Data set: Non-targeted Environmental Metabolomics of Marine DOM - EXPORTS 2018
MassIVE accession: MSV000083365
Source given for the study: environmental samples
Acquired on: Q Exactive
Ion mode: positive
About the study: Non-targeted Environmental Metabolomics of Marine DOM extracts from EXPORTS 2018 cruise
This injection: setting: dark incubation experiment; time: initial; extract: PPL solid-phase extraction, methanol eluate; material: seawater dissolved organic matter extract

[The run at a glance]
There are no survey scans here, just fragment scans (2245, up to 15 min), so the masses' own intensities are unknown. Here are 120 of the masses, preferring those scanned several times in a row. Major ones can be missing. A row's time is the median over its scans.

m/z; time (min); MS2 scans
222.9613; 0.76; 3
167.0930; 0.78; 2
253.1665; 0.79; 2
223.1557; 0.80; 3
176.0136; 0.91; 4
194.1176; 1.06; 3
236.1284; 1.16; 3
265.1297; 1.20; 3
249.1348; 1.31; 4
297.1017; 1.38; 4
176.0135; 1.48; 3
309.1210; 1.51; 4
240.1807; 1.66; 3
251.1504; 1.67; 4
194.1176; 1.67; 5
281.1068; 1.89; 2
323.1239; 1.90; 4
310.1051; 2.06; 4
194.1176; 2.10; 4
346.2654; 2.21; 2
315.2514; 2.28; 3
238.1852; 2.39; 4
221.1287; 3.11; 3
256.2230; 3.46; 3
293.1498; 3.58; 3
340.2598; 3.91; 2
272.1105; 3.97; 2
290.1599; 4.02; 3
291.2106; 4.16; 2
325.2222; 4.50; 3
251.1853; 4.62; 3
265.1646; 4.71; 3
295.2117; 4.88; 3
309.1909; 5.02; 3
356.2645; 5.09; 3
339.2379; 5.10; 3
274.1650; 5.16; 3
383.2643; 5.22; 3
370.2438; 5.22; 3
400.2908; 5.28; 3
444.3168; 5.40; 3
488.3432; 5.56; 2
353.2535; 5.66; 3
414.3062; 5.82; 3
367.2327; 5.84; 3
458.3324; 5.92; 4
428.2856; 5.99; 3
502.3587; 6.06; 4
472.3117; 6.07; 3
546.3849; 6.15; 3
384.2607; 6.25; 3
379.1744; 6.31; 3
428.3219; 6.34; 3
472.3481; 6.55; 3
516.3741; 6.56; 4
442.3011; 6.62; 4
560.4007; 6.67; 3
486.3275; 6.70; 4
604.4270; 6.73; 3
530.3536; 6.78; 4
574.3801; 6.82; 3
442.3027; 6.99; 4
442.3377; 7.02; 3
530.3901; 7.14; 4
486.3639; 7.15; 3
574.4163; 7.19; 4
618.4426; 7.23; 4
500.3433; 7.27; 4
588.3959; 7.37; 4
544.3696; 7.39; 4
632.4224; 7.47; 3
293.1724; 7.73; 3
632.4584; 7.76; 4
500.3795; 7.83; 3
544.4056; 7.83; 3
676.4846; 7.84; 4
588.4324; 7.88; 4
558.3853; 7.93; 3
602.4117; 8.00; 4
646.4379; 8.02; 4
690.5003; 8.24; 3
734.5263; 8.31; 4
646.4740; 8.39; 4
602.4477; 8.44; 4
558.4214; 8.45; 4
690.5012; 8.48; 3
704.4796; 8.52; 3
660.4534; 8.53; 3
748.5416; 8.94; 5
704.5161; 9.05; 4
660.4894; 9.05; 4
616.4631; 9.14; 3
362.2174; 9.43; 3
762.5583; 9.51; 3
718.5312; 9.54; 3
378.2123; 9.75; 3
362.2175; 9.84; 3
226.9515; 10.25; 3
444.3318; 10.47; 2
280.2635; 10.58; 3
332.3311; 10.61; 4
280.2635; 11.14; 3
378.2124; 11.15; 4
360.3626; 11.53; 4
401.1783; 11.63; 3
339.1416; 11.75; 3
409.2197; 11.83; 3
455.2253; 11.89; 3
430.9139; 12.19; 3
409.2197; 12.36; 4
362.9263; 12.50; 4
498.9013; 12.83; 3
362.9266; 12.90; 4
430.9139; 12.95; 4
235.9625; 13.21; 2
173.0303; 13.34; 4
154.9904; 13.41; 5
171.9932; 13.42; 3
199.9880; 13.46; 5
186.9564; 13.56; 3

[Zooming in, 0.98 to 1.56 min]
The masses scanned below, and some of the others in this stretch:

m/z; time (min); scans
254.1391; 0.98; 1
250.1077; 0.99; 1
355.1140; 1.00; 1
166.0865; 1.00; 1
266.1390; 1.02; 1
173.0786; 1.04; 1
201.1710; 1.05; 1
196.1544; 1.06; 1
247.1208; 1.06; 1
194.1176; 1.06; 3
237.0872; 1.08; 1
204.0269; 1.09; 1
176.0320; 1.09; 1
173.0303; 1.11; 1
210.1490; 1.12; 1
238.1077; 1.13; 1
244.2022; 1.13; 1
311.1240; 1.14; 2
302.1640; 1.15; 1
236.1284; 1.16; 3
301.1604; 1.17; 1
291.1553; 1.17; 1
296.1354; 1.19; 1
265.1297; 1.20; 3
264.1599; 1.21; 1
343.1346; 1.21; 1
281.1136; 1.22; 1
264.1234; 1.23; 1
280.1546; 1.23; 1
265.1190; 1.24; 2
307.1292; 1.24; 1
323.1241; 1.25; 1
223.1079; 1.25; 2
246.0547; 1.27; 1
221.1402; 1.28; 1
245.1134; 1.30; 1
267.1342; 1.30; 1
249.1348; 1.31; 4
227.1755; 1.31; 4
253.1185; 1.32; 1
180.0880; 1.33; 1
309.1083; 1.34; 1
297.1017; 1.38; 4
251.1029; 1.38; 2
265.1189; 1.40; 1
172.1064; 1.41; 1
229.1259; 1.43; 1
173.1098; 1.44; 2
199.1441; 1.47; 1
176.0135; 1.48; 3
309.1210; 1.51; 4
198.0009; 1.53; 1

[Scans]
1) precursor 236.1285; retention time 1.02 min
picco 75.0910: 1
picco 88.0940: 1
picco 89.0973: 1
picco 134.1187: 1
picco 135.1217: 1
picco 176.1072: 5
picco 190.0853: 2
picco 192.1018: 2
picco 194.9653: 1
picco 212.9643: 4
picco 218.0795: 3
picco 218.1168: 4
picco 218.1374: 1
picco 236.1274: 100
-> Ion formula probably C13H18NO3+.

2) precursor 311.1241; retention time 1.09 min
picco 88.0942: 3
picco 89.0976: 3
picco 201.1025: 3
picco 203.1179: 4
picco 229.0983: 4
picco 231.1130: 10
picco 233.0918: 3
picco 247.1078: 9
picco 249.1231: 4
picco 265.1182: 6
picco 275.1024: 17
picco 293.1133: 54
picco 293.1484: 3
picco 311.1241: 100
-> Ion C14H19N2O6+, likely [M+H]+ of C14H18N2O6; structure open.
Peak assignments:
m/z 311.1241 precursor
m/z 293.1133 C14H17N2O5+
m/z 275.1024 C14H15N2O4+
m/z 265.1182 C13H17N2O4+
m/z 249.1231 C13H17N2O3+
m/z 247.1078 C13H15N2O3+
m/z 233.0918 C12H13N2O3+
m/z 231.1130 C13H15N2O2+
m/z 203.1179 C12H15N2O+
m/z 201.1025 C12H13N2O+
Chance of each structure for C14H18N2O6 [M+H]+:
14% O=C(O)CCCNC1=CC(=O)C(NCCCC(=O)O)=CC1=O
6% O=C(O)CCCCNC=CC1=CC(C(=O)O)=NC(C(=O)O)C1 (in silico)
80% something else

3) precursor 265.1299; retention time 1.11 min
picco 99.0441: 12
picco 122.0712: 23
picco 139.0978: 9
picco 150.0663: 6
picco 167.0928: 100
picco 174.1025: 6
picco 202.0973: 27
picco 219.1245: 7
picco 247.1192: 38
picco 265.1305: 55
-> Ion C12H17N4O3+, likely [M+H]+ of C12H16N4O3; structure open.
Peak assignments:
m/z 265.1305 precursor
m/z 247.1192 C12H15N4O2+
m/z 219.1245 C11H15N4O+
m/z 202.0973 C11H12N3O+
m/z 174.1025 C10H12N3+
m/z 167.0928 C7H11N4O+
m/z 150.0663 C7H8N3O+
m/z 139.0978 C6H11N4+
m/z 122.0712 C6H8N3+
m/z 99.0441 C5H7O2+

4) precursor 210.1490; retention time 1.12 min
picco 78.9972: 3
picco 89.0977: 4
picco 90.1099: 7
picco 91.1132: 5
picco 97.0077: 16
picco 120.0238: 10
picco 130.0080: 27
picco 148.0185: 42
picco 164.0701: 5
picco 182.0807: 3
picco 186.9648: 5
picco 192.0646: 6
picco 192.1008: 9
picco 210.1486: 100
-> Ion formula probably C12H20NO2+.

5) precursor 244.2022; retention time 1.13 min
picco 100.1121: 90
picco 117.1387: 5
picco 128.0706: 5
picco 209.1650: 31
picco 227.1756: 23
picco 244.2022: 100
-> Tentatively N'-(6-aminohexyl)hexanediamide, NCCCCCCNC(=O)CCCCC(N)=O (C12H25N3O2, [M+H]+).
Peak assignments:
m/z 244.2022 precursor
m/z 227.1756 C12H23N2O2+
m/z 209.1650 C12H21N2O+
m/z 128.0706 C6H10NO2+
m/z 117.1387 C6H17N2+
m/z 100.1121 C6H14N+
Chance of each structure for C12H25N3O2 [M+H]+:
52% N'-(6-aminohexyl)hexanediamide, NCCCCCCNC(=O)CCCCC(N)=O
48% something else

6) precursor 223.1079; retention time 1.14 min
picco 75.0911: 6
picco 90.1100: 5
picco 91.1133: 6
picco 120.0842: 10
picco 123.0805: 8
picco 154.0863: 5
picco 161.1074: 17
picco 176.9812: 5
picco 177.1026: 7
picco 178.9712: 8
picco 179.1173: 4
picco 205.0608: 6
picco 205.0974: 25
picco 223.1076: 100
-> Ion C11H15N2O3+, likely [M+H]+ of C11H14N2O3; structure open.
Peak assignments:
m/z 223.1076 precursor
m/z 205.0974 C11H13N2O2+
m/z 179.1173 C10H15N2O+
m/z 177.1026 C10H13N2O+
m/z 161.1074 C10H13N2+
m/z 154.0863 C8H12NO2+
m/z 123.0805 C8H11O+
m/z 75.0911 C3H11N2+

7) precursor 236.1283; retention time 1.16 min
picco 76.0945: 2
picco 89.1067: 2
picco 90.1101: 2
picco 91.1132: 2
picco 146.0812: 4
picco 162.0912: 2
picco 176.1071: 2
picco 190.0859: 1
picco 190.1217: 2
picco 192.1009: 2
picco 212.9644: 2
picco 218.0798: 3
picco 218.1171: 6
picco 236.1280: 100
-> The ion is C13H18NO3+.

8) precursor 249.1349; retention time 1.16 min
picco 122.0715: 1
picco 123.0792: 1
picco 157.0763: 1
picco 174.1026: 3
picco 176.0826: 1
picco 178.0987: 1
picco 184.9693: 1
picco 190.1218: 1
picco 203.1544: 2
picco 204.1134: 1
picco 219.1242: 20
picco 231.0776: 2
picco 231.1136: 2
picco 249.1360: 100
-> Ion C12H17N4O2+, likely [M+H]+ of C12H16N4O2; structure open. A better scan would help confirm this.
Peak assignments:
m/z 249.1360 precursor
m/z 219.1242 C11H15N4O+
m/z 204.1134 C11H14N3O+
m/z 176.0826 C9H10N3O+
m/z 174.1026 C10H12N3+
m/z 157.0763 C10H9N2+
m/z 122.0715 C6H8N3+
Chance of each structure for C12H16N4O2 [M+H]+:
11% CC(=CC=CO)N(C=O)Cc1cnc(C)nc1N (in silico)
89% something else

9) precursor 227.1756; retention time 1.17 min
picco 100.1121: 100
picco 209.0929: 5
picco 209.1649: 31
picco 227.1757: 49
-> Ion C12H23N2O2+, likely [M+H]+ of C12H22N2O2; structure open.
Peak assignments:
m/z 227.1757 precursor
m/z 209.1649 C12H21N2O+
m/z 100.1121 C6H14N+
Chance of each structure for C12H22N2O2 [M+H]+:
47% 1,8-diazacyclotetradecane-2,7-dione, O=C1CCCCC(=O)NCCCCCCN1
53% something else

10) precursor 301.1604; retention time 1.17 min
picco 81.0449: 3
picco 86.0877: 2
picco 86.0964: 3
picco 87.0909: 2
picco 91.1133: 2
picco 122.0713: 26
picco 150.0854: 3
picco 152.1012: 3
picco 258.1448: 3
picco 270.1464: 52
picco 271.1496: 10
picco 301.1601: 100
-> Fragments with one fitting formula: 122.0713 C6H8N3+, 86.0964 C5H12N+, 81.0449 C4H5N2+.

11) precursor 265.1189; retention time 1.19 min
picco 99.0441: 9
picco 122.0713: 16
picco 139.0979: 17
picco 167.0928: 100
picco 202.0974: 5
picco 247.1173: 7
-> Ion formula probably C13H17N2O4+. A better scan would help confirm this.

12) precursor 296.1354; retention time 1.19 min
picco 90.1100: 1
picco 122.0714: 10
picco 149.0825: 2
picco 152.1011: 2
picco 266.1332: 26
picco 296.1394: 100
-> Fragments with one fitting formula: 149.0825 C7H9N4+, 122.0714 C6H8N3+.

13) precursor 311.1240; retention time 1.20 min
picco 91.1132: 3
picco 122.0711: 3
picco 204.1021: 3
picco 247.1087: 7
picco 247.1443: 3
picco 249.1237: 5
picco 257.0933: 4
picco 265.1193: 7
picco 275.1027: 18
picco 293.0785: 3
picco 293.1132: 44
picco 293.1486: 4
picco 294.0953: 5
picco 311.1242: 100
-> Ion C14H19N2O6+, likely [M+H]+ of C14H18N2O6; structure open.
Peak assignments:
m/z 311.1242 precursor
m/z 293.1132 C14H17N2O5+
m/z 275.1027 C14H15N2O4+
m/z 265.1193 C13H17N2O4+
m/z 249.1237 C13H17N2O3+
m/z 247.1087 C13H15N2O3+
m/z 204.1021 C12H14NO2+

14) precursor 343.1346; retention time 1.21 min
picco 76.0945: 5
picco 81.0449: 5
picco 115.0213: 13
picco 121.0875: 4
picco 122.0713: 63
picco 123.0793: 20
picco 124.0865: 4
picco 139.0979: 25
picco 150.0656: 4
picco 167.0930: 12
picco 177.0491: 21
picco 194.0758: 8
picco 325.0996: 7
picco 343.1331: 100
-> Fragments with one fitting formula: 167.0930 C7H11N4O+, 139.0979 C6H11N4+, 122.0713 C6H8N3+, 81.0449 C4H5N2+.

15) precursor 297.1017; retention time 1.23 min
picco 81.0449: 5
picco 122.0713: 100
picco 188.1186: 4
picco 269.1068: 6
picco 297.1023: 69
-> Ion formula probably C12H17N4O3S+.
Peak assignments:
m/z 297.1023 precursor
m/z 269.1068 C11H17N4O2S+
m/z 188.1186 C11H14N3+
m/z 122.0713 C6H8N3+
m/z 81.0449 C4H5N2+

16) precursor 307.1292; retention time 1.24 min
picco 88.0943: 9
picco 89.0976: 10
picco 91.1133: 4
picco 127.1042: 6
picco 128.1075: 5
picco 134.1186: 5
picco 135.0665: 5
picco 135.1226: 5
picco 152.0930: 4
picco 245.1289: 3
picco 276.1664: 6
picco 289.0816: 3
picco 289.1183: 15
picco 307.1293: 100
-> Ion formula probably C15H19N2O5+.

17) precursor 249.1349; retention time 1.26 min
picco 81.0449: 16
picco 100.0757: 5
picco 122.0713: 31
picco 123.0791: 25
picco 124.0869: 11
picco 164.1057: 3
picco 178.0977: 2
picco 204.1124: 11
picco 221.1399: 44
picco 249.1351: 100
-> Ion C12H17N4O2+, likely [M+H]+ of C12H16N4O2; structure open.
Peak assignments:
m/z 249.1351 precursor
m/z 204.1124 C11H14N3O+
m/z 178.0977 C9H12N3O+
m/z 124.0869 C6H10N3+
m/z 123.0791 C6H9N3+•
m/z 122.0713 C6H8N3+
m/z 100.0757 C5H10NO+
m/z 81.0449 C4H5N2+
Chance of each structure for C12H16N4O2 [M+H]+:
13% CC(=CC=CO)N(C=O)Cc1cnc(C)nc1N (in silico)
87% something else

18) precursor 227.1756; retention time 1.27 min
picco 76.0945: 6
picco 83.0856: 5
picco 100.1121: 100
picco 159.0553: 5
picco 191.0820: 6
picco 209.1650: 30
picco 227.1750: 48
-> Ion C12H23N2O2+, likely [M+H]+ of C12H22N2O2; structure open.
Peak assignments:
m/z 227.1750 precursor
m/z 209.1650 C12H21N2O+
m/z 100.1121 C6H14N+
m/z 83.0856 C6H11+
Chance of each structure for C12H22N2O2 [M+H]+:
47% 1,8-diazacyclotetradecane-2,7-dione, O=C1CCCCC(=O)NCCCCCCN1
53% something else

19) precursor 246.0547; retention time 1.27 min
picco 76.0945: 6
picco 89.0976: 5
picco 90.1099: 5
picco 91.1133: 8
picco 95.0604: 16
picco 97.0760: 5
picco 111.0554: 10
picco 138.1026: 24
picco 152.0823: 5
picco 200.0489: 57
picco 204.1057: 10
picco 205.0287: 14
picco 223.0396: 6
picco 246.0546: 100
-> Ion formula probably C8H12N3O4S+.
Peak assignments:
m/z 246.0546 precursor
m/z 205.0287 C6H9N2O4S+
m/z 200.0489 C7H10N3O2S+
m/z 152.0823 C7H10N3O+
m/z 138.1026 C7H12N3+
m/z 111.0554 C5H7N2O+
m/z 97.0760 C5H9N2+
m/z 95.0604 C5H7N2+

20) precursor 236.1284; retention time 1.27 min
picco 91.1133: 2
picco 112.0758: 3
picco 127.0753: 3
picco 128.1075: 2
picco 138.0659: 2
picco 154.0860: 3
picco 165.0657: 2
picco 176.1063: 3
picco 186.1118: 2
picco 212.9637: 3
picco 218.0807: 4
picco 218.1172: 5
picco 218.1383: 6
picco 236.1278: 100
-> Ion formula probably C13H18NO3+.
Peak assignments:
m/z 236.1278 precursor
m/z 218.1172 C13H16NO2+
m/z 186.1118 C9H16NO3+
m/z 176.1063 C11H14NO+
m/z 154.0860 C8H12NO2+
m/z 128.1075 C7H14NO+
m/z 127.0753 C7H11O2+
m/z 112.0758 C6H10NO+

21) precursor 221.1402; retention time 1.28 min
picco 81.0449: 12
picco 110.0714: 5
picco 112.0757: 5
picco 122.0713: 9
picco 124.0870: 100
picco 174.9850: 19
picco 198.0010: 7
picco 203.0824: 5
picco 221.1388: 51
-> Ion C11H17N4O+, likely [M+H]+ of C11H16N4O; structure open.
Peak assignments:
m/z 221.1388 precursor
m/z 124.0870 C6H10N3+
m/z 122.0713 C6H8N3+
m/z 112.0757 C6H10NO+
m/z 110.0714 C5H8N3+
m/z 81.0449 C4H5N2+

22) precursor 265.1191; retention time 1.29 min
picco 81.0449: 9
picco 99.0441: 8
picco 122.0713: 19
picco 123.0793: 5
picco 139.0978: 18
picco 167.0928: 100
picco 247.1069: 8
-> Fragments with one fitting formula: 139.0978 C6H11N4+, 122.0713 C6H8N3+, 99.0441 C5H7O2+, 81.0449 C4H5N2+.

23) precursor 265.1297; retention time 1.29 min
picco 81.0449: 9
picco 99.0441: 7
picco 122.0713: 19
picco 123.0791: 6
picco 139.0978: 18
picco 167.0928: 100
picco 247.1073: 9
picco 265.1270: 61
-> Ranked ion formulas (unconfirmed): C12H17N4O3+ 0.90. Assuming C12H17N4O3+: fragment formulas: 167.0928 C7H11N4O+, 139.0978 C6H11N4+, 122.0713 C6H8N3+, 99.0441 C5H7O2+, 81.0449 C4H5N2+.

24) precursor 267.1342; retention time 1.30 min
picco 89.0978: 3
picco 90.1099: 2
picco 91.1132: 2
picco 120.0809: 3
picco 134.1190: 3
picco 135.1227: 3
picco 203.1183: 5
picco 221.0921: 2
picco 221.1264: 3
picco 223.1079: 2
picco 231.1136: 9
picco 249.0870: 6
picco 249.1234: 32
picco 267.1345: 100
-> Ion C13H19N2O4+, likely [M+H]+ of C13H18N2O4; structure open.
Peak assignments:
m/z 267.1345 precursor
m/z 249.1234 C13H17N2O3+
m/z 231.1136 C13H15N2O2+
m/z 223.1079 C11H15N2O3+
m/z 221.0921 C11H13N2O3+
m/z 203.1183 C12H15N2O+
m/z 120.0809 C8H10N+

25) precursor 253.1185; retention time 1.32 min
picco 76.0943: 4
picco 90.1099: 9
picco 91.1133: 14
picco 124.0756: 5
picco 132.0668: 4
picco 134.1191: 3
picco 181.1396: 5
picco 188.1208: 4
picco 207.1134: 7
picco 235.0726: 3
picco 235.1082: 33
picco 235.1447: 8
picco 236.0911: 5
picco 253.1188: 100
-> Ion formula probably C12H17N2O4+.

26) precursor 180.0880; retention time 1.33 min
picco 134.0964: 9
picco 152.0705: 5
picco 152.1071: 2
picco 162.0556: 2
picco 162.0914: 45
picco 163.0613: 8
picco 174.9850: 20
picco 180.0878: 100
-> Ion formula probably C7H10N5O+. A better scan would help confirm this.

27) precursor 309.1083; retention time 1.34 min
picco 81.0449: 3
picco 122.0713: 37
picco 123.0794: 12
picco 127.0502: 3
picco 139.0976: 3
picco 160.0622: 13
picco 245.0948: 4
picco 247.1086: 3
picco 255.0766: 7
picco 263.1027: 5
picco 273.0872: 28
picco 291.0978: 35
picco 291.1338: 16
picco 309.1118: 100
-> Precursor loses H2O to 291.0978, 2 H2O to 273.0872, CH2O2 to 263.1027, 3 H2O to 255.0766. Fragments with one fitting formula: 160.0622 C7H6N5+, 139.0976 C6H11N4+, 127.0502 C5H7N2O2+, 122.0713 C6H8N3+, 81.0449 C4H5N2+.

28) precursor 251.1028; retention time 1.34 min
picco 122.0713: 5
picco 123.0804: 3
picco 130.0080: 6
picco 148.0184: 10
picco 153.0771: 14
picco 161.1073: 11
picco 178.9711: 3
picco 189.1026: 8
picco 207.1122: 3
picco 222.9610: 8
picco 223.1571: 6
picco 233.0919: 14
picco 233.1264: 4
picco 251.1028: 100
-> Ion formula probably C12H15N2O4+.
Peak assignments:
m/z 251.1028 precursor
m/z 233.0919 C12H13N2O3+
m/z 207.1122 C11H15N2O2+
m/z 189.1026 C11H13N2O+
m/z 161.1073 C10H13N2+
m/z 123.0804 C8H11O+

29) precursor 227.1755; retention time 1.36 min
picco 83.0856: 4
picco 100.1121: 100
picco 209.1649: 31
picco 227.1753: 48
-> Ion C12H23N2O2+, likely [M+H]+ of C12H22N2O2; structure open.
Peak assignments:
m/z 227.1753 precursor
m/z 209.1649 C12H21N2O+
m/z 100.1121 C6H14N+
m/z 83.0856 C6H11+
Chance of each structure for C12H22N2O2 [M+H]+:
48% 1,8-diazacyclotetradecane-2,7-dione, O=C1CCCCC(=O)NCCCCCCN1
52% something else

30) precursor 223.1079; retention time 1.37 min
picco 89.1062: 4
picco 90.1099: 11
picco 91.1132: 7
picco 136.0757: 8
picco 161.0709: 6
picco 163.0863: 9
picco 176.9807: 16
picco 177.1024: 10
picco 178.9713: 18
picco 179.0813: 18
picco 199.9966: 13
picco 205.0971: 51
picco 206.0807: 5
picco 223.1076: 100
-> Ion C11H15N2O3+, likely [M+H]+ of C11H14N2O3; structure open.
Peak assignments:
m/z 223.1076 precursor
m/z 206.0807 C11H12NO3+
m/z 205.0971 C11H13N2O2+
m/z 179.0813 C9H11N2O2+
m/z 177.1024 C10H13N2O+
m/z 163.0863 C9H11N2O+
m/z 161.0709 C9H9N2O+
m/z 136.0757 C8H10NO+

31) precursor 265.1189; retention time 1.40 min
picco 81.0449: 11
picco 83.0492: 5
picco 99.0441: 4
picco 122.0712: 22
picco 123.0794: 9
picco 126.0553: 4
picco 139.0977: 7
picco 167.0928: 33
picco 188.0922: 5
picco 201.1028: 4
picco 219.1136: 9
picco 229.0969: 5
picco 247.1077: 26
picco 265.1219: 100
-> Precursor loses H2O to 247.1077, 2 H2O to 229.0969, CH2O2 to 219.1136, CH2O2 + H2O to 201.1028. Fragments with one fitting formula: 139.0977 C6H11N4+, 126.0553 C6H8NO2+, 122.0712 C6H8N3+, 99.0441 C5H7O2+, 83.0492 C5H7O+, 81.0449 C4H5N2+.

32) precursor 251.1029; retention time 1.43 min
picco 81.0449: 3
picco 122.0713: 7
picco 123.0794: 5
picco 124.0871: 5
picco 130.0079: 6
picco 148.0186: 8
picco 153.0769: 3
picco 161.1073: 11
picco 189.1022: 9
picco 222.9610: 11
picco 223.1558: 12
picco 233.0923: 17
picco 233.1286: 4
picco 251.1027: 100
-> Ion formula probably C12H15N2O4+.

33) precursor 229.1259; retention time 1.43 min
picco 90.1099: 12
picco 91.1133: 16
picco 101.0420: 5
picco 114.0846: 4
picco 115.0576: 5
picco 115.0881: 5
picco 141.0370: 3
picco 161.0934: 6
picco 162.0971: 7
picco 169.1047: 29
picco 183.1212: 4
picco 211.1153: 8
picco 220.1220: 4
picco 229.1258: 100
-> Ion formula probably C12H21O2S+.

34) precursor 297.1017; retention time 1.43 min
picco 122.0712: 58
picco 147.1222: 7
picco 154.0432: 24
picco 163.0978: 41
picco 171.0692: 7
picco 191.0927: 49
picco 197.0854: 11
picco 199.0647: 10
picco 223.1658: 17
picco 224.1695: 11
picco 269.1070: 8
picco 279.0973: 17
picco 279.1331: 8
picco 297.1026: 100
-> Ion formula probably C12H17N4O3S+. A better scan would help confirm this.
Peak assignments:
m/z 297.1026 precursor
m/z 269.1070 C11H17N4O2S+
m/z 199.0647 C7H11N4OS+
m/z 197.0854 C8H13N4S+
m/z 191.0927 C9H11N4O+
m/z 171.0692 C6H11N4S+
m/z 163.0978 C8H11N4+
m/z 154.0432 C6H8N3S+
m/z 122.0712 C6H8N3+

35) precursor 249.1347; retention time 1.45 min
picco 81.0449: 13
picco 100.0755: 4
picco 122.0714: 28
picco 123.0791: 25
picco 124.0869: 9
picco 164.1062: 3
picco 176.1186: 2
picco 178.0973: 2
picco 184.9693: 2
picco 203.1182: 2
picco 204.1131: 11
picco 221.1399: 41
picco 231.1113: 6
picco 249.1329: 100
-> Ranked ion formulas (unconfirmed): C12H17N4O2+ 0.77. Assuming C12H17N4O2+: assigned ions: 204.1131 C11H14N3O+, 178.0973 C9H12N3O+, 176.1186 C10H14N3+, 164.1062 C10H14NO+, 124.0869 C6H10N3+, 122.0714 C6H8N3+, 100.0755 C5H10NO+, 81.0449 C4H5N2+. Precursor loses CO to 221.1399, CH3NO to 204.1131.

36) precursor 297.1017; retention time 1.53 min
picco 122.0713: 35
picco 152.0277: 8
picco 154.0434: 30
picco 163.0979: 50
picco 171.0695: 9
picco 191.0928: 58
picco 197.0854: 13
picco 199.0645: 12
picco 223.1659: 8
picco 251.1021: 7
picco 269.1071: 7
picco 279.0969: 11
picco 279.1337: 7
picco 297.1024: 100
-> Ion formula probably C12H17N4O3S+. A better scan would help confirm this.
Peak assignments:
m/z 297.1024 precursor
m/z 269.1071 C11H17N4O2S+
m/z 199.0645 C7H11N4OS+
m/z 197.0854 C8H13N4S+
m/z 191.0928 C9H11N4O+
m/z 171.0695 C6H11N4S+
m/z 163.0979 C8H11N4+
m/z 154.0434 C6H8N3S+
m/z 152.0277 C6H6N3S+
m/z 122.0713 C6H8N3+

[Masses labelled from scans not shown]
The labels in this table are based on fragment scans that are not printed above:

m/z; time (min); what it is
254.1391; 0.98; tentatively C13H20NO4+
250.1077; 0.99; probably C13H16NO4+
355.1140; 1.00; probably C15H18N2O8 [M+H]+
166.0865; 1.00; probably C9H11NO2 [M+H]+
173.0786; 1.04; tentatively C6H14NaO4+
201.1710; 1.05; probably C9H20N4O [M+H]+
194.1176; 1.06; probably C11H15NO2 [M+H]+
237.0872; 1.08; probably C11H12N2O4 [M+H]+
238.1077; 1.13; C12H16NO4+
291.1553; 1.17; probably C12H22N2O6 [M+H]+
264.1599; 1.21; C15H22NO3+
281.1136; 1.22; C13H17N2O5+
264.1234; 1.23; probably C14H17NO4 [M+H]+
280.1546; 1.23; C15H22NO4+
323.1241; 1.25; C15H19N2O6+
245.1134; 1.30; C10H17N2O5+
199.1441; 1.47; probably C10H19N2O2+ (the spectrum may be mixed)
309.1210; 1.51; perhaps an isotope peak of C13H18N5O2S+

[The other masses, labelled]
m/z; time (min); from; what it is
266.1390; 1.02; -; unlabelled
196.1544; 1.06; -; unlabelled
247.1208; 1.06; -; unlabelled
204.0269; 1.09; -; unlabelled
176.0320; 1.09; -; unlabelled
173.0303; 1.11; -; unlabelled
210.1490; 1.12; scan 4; tentatively C12H20NO2+
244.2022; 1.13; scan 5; tentatively N'-(6-aminohexyl)hexanediamide, C12H25N3O2 [M+H]+, usually a lab contaminant
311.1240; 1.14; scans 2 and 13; probably C14H18N2O6 [M+H]+
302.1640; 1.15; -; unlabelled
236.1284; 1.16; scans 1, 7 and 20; tentatively C13H18NO3+
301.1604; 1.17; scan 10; unlabelled
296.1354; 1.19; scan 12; unlabelled
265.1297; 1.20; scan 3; probably C12H16N4O3 [M+H]+
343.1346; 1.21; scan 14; unlabelled
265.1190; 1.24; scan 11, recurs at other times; tentatively C13H17N2O4+ (perhaps background, or a peak's tail)
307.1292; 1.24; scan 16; tentatively C15H19N2O5+
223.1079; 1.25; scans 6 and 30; probably C11H14N2O3 [M+H]+
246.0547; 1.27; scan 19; tentatively C8H12N3O4S+
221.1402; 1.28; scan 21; probably C11H16N4O [M+H]+
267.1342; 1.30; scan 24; probably C13H18N2O4 [M+H]+
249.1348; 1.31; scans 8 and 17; probably C12H16N4O2 [M+H]+
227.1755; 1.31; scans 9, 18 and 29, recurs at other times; probably C12H22N2O2 [M+H]+ (perhaps background, or a peak's tail)
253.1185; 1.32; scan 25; tentatively C12H17N2O4+
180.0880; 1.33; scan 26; tentatively C7H10N5O+
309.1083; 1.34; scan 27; unlabelled
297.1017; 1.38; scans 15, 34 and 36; tentatively C12H17N4O3S+
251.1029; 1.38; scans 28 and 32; tentatively C12H15N2O4+
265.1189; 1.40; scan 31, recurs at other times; unlabelled (perhaps background, or a peak's tail)
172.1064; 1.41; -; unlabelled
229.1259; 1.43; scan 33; tentatively C12H21O2S+
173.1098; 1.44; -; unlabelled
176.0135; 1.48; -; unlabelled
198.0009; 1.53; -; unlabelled